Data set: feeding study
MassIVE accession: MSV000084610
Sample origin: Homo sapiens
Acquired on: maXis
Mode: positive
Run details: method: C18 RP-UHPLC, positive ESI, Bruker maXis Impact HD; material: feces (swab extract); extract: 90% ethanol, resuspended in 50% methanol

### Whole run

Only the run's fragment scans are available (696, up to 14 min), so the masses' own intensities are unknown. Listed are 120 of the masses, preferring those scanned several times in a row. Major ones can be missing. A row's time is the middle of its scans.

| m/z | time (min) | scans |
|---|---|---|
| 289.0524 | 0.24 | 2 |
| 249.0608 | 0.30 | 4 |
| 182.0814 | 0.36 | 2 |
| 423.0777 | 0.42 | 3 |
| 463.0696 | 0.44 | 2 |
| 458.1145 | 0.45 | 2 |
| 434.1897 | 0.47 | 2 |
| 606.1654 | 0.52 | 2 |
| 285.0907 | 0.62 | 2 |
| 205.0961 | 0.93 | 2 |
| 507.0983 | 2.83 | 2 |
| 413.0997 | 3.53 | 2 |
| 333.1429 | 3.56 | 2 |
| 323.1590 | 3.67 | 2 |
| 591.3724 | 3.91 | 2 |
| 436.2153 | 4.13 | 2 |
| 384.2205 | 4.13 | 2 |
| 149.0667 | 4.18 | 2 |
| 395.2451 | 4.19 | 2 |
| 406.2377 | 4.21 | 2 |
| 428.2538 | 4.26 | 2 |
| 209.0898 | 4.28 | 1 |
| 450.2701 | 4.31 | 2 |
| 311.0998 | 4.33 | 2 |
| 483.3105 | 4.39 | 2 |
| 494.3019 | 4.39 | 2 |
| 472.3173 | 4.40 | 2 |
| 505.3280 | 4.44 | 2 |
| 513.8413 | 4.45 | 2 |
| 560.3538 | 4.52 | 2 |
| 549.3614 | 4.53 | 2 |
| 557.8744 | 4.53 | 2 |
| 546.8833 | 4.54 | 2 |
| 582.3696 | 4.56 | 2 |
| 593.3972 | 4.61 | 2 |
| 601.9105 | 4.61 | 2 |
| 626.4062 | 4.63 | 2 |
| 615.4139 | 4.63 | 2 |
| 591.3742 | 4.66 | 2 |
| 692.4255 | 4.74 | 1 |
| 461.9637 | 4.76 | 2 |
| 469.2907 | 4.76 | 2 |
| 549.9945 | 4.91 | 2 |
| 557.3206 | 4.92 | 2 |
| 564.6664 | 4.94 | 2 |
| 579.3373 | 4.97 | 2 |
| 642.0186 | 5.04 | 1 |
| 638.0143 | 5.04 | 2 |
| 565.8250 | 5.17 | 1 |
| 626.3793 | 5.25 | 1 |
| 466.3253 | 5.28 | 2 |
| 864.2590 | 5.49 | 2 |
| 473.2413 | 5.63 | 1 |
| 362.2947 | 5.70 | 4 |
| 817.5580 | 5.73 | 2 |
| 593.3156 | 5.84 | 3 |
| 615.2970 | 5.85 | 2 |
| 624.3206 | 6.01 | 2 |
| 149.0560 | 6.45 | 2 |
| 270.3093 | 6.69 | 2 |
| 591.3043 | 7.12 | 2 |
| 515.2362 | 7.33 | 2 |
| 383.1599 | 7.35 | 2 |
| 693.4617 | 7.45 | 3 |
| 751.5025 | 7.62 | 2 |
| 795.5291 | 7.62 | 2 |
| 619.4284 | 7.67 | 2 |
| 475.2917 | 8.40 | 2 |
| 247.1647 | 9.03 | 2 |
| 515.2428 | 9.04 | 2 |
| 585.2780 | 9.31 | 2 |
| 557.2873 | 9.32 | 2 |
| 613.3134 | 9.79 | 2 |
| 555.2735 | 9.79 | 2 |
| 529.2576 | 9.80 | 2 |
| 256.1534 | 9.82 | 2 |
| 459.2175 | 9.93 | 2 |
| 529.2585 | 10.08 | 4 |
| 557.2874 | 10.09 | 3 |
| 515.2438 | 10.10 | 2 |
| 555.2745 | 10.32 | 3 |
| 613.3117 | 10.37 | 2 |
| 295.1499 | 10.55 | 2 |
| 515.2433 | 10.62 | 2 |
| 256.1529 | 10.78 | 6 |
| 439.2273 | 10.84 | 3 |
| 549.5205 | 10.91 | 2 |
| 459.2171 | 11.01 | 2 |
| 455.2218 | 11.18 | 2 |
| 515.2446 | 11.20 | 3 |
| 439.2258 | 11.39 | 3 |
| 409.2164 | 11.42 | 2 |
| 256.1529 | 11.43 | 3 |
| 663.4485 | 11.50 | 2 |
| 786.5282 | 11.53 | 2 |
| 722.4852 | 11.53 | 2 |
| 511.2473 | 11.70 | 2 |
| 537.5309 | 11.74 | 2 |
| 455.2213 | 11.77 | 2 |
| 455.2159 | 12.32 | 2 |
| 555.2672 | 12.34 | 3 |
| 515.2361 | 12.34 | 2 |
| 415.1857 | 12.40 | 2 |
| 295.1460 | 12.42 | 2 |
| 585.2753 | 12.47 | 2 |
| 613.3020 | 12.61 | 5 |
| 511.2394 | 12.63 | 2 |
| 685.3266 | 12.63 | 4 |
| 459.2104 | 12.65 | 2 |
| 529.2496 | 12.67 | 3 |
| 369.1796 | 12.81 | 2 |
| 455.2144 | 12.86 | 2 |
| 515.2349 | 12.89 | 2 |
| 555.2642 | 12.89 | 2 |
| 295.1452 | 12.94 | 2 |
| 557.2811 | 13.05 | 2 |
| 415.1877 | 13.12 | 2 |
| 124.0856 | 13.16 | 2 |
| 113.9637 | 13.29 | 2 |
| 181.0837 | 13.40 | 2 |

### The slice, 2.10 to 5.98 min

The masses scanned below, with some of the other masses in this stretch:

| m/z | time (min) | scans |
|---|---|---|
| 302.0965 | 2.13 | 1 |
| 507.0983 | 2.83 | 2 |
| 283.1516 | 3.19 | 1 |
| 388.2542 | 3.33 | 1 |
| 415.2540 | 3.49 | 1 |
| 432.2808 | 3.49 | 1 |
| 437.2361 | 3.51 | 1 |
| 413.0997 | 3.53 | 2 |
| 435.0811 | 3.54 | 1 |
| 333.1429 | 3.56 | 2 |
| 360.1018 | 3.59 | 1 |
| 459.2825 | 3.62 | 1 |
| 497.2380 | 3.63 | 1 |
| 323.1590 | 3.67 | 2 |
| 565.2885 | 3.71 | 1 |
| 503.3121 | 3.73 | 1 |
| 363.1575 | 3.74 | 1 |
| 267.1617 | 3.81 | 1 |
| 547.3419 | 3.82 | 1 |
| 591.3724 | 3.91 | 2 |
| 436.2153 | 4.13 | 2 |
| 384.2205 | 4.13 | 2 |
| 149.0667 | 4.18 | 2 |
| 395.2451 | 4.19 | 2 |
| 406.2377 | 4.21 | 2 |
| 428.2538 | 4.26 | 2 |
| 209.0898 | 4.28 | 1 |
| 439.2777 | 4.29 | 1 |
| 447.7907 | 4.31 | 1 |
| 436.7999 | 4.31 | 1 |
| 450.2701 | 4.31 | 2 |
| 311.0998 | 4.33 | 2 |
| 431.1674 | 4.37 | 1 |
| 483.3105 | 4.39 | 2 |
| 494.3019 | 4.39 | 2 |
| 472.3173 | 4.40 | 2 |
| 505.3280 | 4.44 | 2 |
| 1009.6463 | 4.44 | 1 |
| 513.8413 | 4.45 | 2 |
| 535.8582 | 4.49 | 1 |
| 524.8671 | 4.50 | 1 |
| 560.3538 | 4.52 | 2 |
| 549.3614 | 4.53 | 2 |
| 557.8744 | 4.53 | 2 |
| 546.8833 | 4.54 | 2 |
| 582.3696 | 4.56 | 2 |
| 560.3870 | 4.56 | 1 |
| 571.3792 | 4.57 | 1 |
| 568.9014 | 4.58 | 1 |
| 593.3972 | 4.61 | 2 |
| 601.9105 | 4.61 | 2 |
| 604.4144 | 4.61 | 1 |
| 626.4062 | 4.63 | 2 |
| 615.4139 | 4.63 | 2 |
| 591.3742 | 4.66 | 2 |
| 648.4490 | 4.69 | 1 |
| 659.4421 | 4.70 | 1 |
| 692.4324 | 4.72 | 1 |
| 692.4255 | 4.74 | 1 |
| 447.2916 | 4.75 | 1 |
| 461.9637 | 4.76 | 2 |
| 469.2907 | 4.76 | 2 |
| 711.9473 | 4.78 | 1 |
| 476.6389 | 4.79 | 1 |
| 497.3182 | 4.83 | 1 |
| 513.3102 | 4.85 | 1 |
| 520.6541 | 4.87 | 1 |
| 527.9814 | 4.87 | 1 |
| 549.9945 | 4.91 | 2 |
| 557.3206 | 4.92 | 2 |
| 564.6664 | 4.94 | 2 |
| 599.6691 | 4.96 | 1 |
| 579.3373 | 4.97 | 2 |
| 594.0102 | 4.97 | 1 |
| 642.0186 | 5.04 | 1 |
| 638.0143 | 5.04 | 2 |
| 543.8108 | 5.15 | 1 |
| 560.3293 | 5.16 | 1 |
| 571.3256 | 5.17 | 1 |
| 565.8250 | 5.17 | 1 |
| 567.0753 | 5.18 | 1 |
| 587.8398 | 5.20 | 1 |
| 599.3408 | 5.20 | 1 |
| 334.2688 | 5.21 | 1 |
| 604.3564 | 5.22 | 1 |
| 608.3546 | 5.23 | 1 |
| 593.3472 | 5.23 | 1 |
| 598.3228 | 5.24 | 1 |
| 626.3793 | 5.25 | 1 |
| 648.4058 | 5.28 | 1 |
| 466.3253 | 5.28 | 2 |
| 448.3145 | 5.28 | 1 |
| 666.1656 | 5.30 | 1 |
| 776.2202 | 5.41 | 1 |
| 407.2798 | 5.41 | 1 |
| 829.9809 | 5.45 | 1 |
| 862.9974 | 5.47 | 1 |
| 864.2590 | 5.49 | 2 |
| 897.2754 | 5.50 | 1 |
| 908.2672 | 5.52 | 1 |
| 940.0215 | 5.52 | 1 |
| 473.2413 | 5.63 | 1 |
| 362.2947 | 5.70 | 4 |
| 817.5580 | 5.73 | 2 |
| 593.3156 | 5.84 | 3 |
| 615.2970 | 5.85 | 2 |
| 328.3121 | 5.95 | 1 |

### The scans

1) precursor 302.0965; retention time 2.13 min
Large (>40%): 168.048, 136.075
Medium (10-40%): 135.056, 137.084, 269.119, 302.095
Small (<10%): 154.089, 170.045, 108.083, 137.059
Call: Tentatively Cc1c[nH]c(CSc2nc3ccc(O)cc3[nH]2)c(C)c1=O (C15H15N3O2S, [M+H]+). Confidence 0.56.
Possible structures for C15H15N3O2S [M+H]+ (probability): 0.56 Cc1c[nH]c(CSc2nc3ccc(O)cc3[nH]2)c(C)c1=O; 0.04 COc1ccnc(CSc2nc3c(O)cccc3[nH]2)c1C (in silico); 0.40 something else

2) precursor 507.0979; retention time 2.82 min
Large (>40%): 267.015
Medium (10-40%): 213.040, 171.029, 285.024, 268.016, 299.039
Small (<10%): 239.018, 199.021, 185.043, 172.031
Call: Fragment formulas: 285.024 C11H9O9+, 267.015 C11H7O8+, 213.040 C9H9O6+, 171.029 C7H7O5+. C19H23O16+; most likely C19H22O16 as [M+H]+. No structure assigned. Confidence 0.80.

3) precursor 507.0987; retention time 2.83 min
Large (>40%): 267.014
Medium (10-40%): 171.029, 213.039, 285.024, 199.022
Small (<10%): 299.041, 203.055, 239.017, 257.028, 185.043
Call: Peaks explained: 267.014 C11H7O8+, 213.039 C9H9O6+, 171.029 C7H7O5+. C19H23O16+; most likely C19H22O16 as [M+H]+. No structure assigned. Confidence 0.81.

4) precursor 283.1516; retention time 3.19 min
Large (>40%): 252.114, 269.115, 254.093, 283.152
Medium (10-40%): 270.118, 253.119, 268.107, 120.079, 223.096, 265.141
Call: Precursor loses H2O to 265.141. Formula: undetermined. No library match.

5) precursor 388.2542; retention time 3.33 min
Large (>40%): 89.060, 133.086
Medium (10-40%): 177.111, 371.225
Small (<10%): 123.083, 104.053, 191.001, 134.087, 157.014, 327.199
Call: Precursor loses NH3 to 371.225. Peaks explained: 177.111 C8H17O4+, 133.086 C6H13O3+, 89.060 C4H9O2+. Likely Octaethylene glycol, OCCOCCOCCOCCOCCOCCOCCOCCO (C16H34O9, [M+NH4]+). Confidence 0.89.
Possible structures for C16H34O9 [M+NH4]+ (probability): 0.89 Octaethylene glycol, OCCOCCOCCOCCOCCOCCOCCOCCO; 0.11 something else

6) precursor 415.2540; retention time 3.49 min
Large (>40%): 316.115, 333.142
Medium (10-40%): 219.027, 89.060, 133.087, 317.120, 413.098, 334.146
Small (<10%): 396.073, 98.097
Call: Best ion formula, uncertain: C18H39O10+. Some main peaks are unassigned, so the spectrum may be mixed.

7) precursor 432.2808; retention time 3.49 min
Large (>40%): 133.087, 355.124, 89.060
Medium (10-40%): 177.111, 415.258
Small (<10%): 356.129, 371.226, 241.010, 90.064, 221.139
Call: Fragments: 415.258 C18H39O10+, 177.111 C8H17O4+, 133.087 C6H13O3+, 89.060 C4H9O2+. Likely Nonaethylene glycol, OCCOCCOCCOCCOCCOCCOCCOCCOCCO (C18H38O10, [M+NH4]+). Confidence 0.83.
Possible structures for C18H38O10 [M+NH4]+ (probability): 0.83 Nonaethylene glycol, OCCOCCOCCOCCOCCOCCOCCOCCOCCO; 0.17 something else

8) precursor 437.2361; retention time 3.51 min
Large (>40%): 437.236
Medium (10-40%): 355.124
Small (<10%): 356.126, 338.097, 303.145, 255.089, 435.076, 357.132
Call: Appears at about the same time as scan 7, and together they fit one molecule, C18H38O10, as [M+NH4]+ there and [M+Na]+ here. So this ion is probably C18H38NaO10+.

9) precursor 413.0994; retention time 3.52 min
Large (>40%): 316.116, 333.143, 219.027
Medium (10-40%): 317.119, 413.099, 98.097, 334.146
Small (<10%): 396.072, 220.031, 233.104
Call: Precursor loses SO3 to 333.143. Low-mass fragments fit 98.097 C6H12N+. Formula candidates: C21H21N2O3S2+ 0.45; C17H21N2O8S+ 0.24; C12H23N4O8P2+ 0.17. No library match.

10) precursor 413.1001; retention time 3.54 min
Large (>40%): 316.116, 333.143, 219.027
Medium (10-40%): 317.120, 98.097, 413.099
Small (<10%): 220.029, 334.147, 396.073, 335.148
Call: Precursor loses SO3 to 333.143. Low-mass fragments fit 98.097 C6H12N+. Formula candidates: C17H21N2O8S+ 0.37; C21H21N2O3S2+ 0.10. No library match.

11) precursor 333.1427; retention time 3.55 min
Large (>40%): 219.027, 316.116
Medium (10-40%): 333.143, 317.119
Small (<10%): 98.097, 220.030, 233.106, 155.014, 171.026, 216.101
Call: Precursor loses NH3 to 316.116. Likely Flecainide meta-O-dealkylated, O=C(NCC1CCCCN1)c1cc(O)ccc1OCC(F)(F)F (C15H19F3N2O3, [M+H]+). Confidence 0.79. Likely class: Benzene and substituted derivatives.
Possible structures for C15H19F3N2O3 [M+H]+ (probability): 0.79 Flecainide meta-O-dealkylated, O=C(NCC1CCCCN1)c1cc(O)ccc1OCC(F)(F)F; 0.21 something else

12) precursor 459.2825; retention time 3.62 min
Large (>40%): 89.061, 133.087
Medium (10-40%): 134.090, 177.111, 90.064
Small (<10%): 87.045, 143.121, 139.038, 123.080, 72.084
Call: Fragment formulas: 177.111 C8H17O4+, 139.038 C7H7O3+, 133.087 C6H13O3+, 89.061 C4H9O2+, 87.045 C4H7O2+. Likely decaethylene glycol, OCCOCCOCCOCCOCCOCCOCCOCCOCCOCCO (C20H42O11, [M+H]+). Confidence 0.89.
Possible structures for C20H42O11 [M+H]+ (probability): 0.89 decaethylene glycol, OCCOCCOCCOCCOCCOCCOCCOCCOCCOCCO; 0.11 something else

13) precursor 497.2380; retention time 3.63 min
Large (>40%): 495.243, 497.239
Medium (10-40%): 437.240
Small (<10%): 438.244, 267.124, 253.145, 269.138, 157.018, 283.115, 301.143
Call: Comes out with scan 12, and together they fit one molecule, C20H42O11, as [M+H]+ there and [M+K]+ here. That would make the ion C20H42KO11+.

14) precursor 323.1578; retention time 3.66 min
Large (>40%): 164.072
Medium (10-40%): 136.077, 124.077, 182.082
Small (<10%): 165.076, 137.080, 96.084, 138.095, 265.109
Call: Peaks explained: 182.082 C9H12NO3+, 164.072 C9H10NO2+, 136.077 C8H10NO+, 124.077 C7H10NO+. Best ion formula, uncertain: C16H23N2O5+. Confidence 0.51.

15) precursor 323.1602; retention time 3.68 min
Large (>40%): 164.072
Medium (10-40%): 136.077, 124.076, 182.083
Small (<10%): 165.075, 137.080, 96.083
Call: Best ion formula, uncertain: C16H23N2O5+. Confidence 0.51.

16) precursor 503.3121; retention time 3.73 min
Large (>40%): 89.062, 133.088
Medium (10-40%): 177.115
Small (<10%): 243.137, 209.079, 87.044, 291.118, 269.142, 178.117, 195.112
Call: Best ion formula, uncertain: C22H47O12+. This scan alone may not settle the call. Some main peaks are unassigned, so the spectrum may be mixed.

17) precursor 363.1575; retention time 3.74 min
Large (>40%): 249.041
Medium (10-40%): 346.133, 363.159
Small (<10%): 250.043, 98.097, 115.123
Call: Precursor loses NH3 to 346.133. Best ion formula, uncertain: C18H23N2O6+. This scan alone may not settle the call. Confidence 0.65.

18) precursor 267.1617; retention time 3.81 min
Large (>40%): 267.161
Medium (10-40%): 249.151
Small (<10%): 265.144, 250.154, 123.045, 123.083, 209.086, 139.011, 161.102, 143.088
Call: Precursor loses H2O to 249.151. C15H23O4+; most likely C15H22O4 as [M+H]+. No structure assigned. This scan alone may not settle the call. Confidence 0.74.
Possible structures for C15H22O4 [M+H]+ (probability): 0.31 CC1=COC2OC3(C)CCC4C(C)CCC1C24OO3; 0.07 Sambucinol, CC1=CC23OC4C(O)CC(C)(C4(CO)O2)C3(C)CC1; 0.62 something else

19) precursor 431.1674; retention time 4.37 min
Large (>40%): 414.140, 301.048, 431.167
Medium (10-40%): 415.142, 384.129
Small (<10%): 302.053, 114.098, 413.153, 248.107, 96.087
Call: Precursor loses NH3 to 414.140. Formula candidates: C21H25FN4O3P+ 0.21. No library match.

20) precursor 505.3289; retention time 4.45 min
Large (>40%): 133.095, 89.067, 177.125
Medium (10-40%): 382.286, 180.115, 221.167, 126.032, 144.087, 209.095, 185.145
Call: Low-mass fragments fit 133.095 C5H13N2O2+. Formula: undetermined. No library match.

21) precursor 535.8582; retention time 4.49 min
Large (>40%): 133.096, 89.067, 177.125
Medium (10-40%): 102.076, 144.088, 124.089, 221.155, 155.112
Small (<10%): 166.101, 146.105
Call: Low-mass fragments fit 133.096 C5H13N2O2+. Formula: undetermined. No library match.

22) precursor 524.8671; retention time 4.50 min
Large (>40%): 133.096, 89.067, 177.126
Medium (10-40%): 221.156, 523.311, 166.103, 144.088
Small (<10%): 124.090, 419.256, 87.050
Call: Low-mass fragments fit 133.096 C5H13N2O2+. Formula: undetermined. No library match.

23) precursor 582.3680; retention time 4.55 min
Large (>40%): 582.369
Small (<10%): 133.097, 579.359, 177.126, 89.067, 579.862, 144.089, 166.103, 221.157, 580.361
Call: Best ion formula, uncertain: C31H52NO9+. This scan alone may not settle the call.

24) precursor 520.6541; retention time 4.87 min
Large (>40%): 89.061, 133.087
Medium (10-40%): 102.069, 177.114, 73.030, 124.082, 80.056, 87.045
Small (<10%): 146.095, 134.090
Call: Low-mass fragments fit 89.061 C4H9O2+, 87.045 C4H7O2+, 73.030 C3H5O2+. Often a marker: 89.061 (polyethylene glycol unit); isomers are possible. Formula: undetermined. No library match.

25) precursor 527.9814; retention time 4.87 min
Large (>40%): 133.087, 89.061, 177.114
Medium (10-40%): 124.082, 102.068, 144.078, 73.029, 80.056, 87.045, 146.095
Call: Low-mass fragments fit 89.061 C4H9O2+, 87.045 C4H7O2+, 73.029 C3H5O2+. Often a marker: 89.061 (polyethylene glycol unit); isomers are possible. Formula: undetermined. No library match.

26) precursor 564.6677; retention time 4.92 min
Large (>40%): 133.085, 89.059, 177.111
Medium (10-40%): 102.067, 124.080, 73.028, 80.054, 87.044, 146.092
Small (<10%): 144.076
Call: Low-mass fragments fit 89.059 C4H9O2+, 87.044 C4H7O2+, 73.028 C3H5O2+. Often a marker: 89.059 (polyethylene glycol unit); isomers are possible. Formula: undetermined. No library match.

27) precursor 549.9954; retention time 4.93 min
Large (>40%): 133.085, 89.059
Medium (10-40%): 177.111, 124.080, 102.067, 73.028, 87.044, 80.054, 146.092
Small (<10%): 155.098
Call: Low-mass fragments fit 89.059 C4H9O2+, 87.044 C4H7O2+, 73.028 C3H5O2+. Often a marker: 89.059 (polyethylene glycol unit); isomers are possible. Formula: undetermined. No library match.

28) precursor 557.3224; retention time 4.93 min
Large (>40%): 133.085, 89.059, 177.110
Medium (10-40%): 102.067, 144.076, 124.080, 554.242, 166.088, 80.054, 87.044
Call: Low-mass fragments fit 89.059 C4H9O2+, 87.044 C4H7O2+. Often a marker: 89.059 (polyethylene glycol unit); isomers are possible. Formula: undetermined. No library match.

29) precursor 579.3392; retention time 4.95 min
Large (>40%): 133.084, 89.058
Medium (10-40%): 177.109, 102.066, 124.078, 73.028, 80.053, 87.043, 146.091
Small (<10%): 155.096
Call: Low-mass fragments fit 146.091 C5H12N3O2+, 89.058 C4H9O2+, 87.043 C4H7O2+, 73.028 C3H5O2+. Often a marker: 89.058 (polyethylene glycol unit); isomers are possible. Formula: undetermined. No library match.

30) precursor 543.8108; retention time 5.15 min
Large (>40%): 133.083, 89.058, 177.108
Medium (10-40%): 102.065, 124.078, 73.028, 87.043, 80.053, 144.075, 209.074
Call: Low-mass fragments fit 144.075 C5H10N3O2+, 89.058 C4H9O2+, 87.043 C4H7O2+, 73.028 C3H5O2+. Often a marker: 89.058 (polyethylene glycol unit); isomers are possible. Formula: undetermined. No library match.

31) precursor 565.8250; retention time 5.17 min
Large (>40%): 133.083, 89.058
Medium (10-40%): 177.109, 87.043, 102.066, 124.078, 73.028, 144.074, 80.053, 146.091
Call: Low-mass fragments fit 89.058 C4H9O2+, 87.043 C4H7O2+, 73.028 C3H5O2+. Often a marker: 89.058 (polyethylene glycol unit); isomers are possible. Formula: undetermined. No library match.

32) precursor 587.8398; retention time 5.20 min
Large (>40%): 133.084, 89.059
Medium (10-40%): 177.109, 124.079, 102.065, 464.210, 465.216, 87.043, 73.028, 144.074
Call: Low-mass fragments fit 89.059 C4H9O2+, 87.043 C4H7O2+, 73.028 C3H5O2+. Often a marker: 89.059 (polyethylene glycol unit); isomers are possible. Formula: undetermined. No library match.

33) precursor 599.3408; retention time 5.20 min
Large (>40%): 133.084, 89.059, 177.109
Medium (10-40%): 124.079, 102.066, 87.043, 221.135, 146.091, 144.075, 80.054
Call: Low-mass fragments fit 89.059 C4H9O2+, 87.043 C4H7O2+. Often a marker: 89.059 (polyethylene glycol unit); isomers are possible. Formula: undetermined. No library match.

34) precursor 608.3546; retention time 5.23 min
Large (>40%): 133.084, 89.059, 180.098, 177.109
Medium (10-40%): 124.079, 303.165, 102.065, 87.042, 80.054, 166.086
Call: Low-mass fragments fit 89.059 C4H9O2+, 87.042 C4H7O2+. Often a marker: 89.059 (polyethylene glycol unit); isomers are possible. Formula: undetermined. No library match.

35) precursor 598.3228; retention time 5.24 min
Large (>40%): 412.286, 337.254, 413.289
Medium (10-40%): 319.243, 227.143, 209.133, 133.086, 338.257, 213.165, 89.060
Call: Low-mass fragments fit 89.060 C4H9O2+. Formula candidates: C30H48NO11+ 0.36. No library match.

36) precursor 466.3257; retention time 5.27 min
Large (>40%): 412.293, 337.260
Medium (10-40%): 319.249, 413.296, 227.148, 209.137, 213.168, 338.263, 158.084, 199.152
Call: Precursor loses 3 H2O to 412.293. Best ion formula, uncertain: C23H49NO6P+. The call may need more than this one scan.

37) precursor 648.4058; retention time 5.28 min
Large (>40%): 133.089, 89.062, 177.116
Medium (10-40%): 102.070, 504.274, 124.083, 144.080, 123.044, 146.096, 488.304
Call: Formula: undetermined. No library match.

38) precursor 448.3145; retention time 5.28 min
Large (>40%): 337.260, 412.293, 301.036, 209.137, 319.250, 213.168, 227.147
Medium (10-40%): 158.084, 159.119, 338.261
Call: Precursor loses 2 H2O to 412.293. Formula: undetermined. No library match.

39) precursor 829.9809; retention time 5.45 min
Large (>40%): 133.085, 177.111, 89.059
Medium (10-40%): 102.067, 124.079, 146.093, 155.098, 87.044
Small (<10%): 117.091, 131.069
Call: Low-mass fragments fit 89.059 C4H9O2+, 87.044 C4H7O2+. Often a marker: 89.059 (polyethylene glycol unit); isomers are possible. Formula: undetermined. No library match.

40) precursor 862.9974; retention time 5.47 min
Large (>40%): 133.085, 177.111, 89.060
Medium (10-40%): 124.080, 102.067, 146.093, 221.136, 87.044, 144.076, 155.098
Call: Low-mass fragments fit 89.060 C4H9O2+, 87.044 C4H7O2+. Often a marker: 89.060 (polyethylene glycol unit); isomers are possible. Formula: undetermined. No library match.

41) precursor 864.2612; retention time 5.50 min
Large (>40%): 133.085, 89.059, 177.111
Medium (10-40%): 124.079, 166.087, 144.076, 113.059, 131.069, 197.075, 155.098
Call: Low-mass fragments fit 89.059 C4H9O2+. Often a marker: 89.059 (polyethylene glycol unit); isomers are possible. Formula: undetermined. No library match.

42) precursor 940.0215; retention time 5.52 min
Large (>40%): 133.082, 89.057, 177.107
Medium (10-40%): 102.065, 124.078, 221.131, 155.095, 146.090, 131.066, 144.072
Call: Formula: undetermined. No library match.

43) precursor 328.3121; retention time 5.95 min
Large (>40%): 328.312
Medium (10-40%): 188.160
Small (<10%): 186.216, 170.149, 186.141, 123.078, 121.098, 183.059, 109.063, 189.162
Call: Formula: undetermined. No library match.

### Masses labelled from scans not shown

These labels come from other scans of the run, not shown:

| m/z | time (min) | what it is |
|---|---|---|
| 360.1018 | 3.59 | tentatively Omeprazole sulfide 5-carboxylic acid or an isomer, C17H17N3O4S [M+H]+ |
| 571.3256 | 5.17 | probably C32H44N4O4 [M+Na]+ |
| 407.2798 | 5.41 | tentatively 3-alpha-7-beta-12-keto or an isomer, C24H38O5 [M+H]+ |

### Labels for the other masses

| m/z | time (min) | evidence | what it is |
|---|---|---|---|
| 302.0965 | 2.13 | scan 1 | tentatively Cc1c[nH]c(CSc2nc3ccc(O)cc3[nH]2)c(C)c1=O, C15H15N3O2S [M+H]+ |
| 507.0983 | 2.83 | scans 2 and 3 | probably C19H22O16 [M+H]+ |
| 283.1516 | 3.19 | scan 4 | unlabelled |
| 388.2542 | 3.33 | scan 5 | likely Octaethylene glycol, C16H34O9 [M+NH4]+, usually a lab contaminant |
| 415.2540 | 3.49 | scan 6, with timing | probably [M+H]+ of the molecule that gives 432.2808 (likely Nonaethylene glycol), usually a lab contaminant |
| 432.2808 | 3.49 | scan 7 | likely Nonaethylene glycol, C18H38O10 [M+NH4]+, usually a lab contaminant |
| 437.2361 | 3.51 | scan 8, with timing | probably [M+Na]+ of the molecule that gives 432.2808 (likely Nonaethylene glycol), usually a lab contaminant |
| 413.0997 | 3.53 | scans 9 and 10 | unlabelled |
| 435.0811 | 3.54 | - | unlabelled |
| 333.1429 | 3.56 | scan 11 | likely Flecainide meta-O-dealkylated, C15H19F3N2O3 [M+H]+ |
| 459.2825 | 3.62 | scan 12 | likely decaethylene glycol, C20H42O11 [M+H]+, usually a lab contaminant |
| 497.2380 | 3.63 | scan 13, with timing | probably [M+K]+ of the molecule that gives 459.2825 (likely decaethylene glycol), usually a lab contaminant |
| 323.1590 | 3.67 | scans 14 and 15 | tentatively C16H23N2O5+ |
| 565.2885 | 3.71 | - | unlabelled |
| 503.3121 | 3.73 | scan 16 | tentatively C22H47O12+ (the spectrum may be mixed), in a PEG-type series, so probably a contaminant |
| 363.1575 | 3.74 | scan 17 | tentatively C18H23N2O6+ |
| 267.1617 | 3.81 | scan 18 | probably C15H22O4 [M+H]+ |
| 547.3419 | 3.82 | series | likely an ethoxylated polymer, in a series with steps of C2H4O |
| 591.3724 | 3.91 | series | likely an ethoxylated polymer, in a series with steps of C2H4O |
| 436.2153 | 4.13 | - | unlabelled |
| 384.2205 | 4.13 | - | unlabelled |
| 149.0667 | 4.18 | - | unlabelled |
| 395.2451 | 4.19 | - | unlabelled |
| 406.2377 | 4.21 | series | likely an ethoxylated polymer, in a series with steps of C2H4O |
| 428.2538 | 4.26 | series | likely an ethoxylated polymer, in a series with steps of C2H4O |
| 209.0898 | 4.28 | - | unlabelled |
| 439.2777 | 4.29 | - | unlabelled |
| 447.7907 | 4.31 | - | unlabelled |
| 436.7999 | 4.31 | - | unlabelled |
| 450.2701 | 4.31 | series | likely an ethoxylated polymer, in a series with steps of C2H4O |
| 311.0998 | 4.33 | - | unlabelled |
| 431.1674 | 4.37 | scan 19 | unlabelled |
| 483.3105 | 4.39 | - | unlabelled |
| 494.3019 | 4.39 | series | likely an ethoxylated polymer, in a series with steps of C2H4O |
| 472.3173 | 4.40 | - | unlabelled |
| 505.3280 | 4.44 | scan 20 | unlabelled |
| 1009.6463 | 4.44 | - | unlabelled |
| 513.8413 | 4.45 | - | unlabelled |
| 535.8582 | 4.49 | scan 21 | unlabelled |
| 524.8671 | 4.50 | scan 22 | unlabelled |
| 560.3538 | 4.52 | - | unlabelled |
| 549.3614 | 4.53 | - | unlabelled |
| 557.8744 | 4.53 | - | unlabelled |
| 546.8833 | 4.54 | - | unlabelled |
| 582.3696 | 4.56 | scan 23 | tentatively C31H52NO9+ |
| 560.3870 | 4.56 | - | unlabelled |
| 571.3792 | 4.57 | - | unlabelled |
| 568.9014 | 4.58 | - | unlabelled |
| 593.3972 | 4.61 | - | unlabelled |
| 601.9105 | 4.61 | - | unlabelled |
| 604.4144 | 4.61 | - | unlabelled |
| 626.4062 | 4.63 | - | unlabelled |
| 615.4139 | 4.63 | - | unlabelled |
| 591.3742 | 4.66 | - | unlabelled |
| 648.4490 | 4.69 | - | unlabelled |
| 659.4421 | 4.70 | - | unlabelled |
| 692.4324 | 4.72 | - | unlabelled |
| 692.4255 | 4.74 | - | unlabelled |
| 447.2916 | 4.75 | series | likely an ethoxylated polymer, in a series with steps of C2H4O |
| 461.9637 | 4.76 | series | likely an ethoxylated polymer, in a series with steps of C2H4O |
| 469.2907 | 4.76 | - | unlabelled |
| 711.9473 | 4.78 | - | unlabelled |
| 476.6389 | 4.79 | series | likely an ethoxylated polymer, in a series with steps of C2H4O |
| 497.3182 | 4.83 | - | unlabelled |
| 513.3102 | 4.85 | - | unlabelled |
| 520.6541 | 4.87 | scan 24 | unlabelled |
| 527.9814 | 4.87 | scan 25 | unlabelled |
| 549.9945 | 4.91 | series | likely an ethoxylated polymer, in a series with steps of C2H4O |
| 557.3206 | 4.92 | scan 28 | unlabelled |
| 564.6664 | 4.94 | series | likely an ethoxylated polymer, in a series with steps of C2H4O |
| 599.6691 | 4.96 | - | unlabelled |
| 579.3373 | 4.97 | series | likely an ethoxylated polymer, in a series with steps of C2H4O |
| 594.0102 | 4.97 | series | likely an ethoxylated polymer, in a series with steps of C2H4O |
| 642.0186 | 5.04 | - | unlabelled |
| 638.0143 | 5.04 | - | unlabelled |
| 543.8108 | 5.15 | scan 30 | unlabelled |
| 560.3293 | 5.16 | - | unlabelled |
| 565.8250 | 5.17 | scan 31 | unlabelled |
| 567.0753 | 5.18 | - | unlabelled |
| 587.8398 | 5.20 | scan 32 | unlabelled |
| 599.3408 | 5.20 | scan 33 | unlabelled |
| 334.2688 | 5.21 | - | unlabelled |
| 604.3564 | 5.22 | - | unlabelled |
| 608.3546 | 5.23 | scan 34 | unlabelled |
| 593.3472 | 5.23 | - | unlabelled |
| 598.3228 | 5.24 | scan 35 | unlabelled |
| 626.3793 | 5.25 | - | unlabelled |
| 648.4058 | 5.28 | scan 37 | unlabelled |
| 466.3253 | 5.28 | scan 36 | tentatively C23H49NO6P+ |
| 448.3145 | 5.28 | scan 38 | unlabelled |
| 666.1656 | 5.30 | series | likely an ethoxylated polymer, in a series with steps of C2H4O |
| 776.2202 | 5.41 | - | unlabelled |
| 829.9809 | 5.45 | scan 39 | unlabelled |
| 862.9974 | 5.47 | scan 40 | unlabelled |
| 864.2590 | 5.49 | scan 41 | unlabelled |
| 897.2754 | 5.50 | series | likely an ethoxylated polymer, in a series with steps of C2H4O |
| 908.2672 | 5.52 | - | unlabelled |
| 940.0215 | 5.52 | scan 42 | unlabelled |
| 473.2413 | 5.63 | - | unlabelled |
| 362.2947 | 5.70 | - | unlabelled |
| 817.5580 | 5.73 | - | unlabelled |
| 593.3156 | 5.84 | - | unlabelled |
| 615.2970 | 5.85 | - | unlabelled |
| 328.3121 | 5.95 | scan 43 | unlabelled |

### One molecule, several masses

- At 3.49 min, 3 masses probably come from one molecule, likely Nonaethylene glycol (C18H38O10), usually a lab contaminant: 432.2808 [M+NH4]+, 415.2540 [M+H]+ and 437.2361 [M+Na]+.
- At 3.62 min, 2 masses probably come from one molecule, likely decaethylene glycol (C20H42O11), usually a lab contaminant: 459.2825 [M+H]+ and 497.2380 [M+K]+.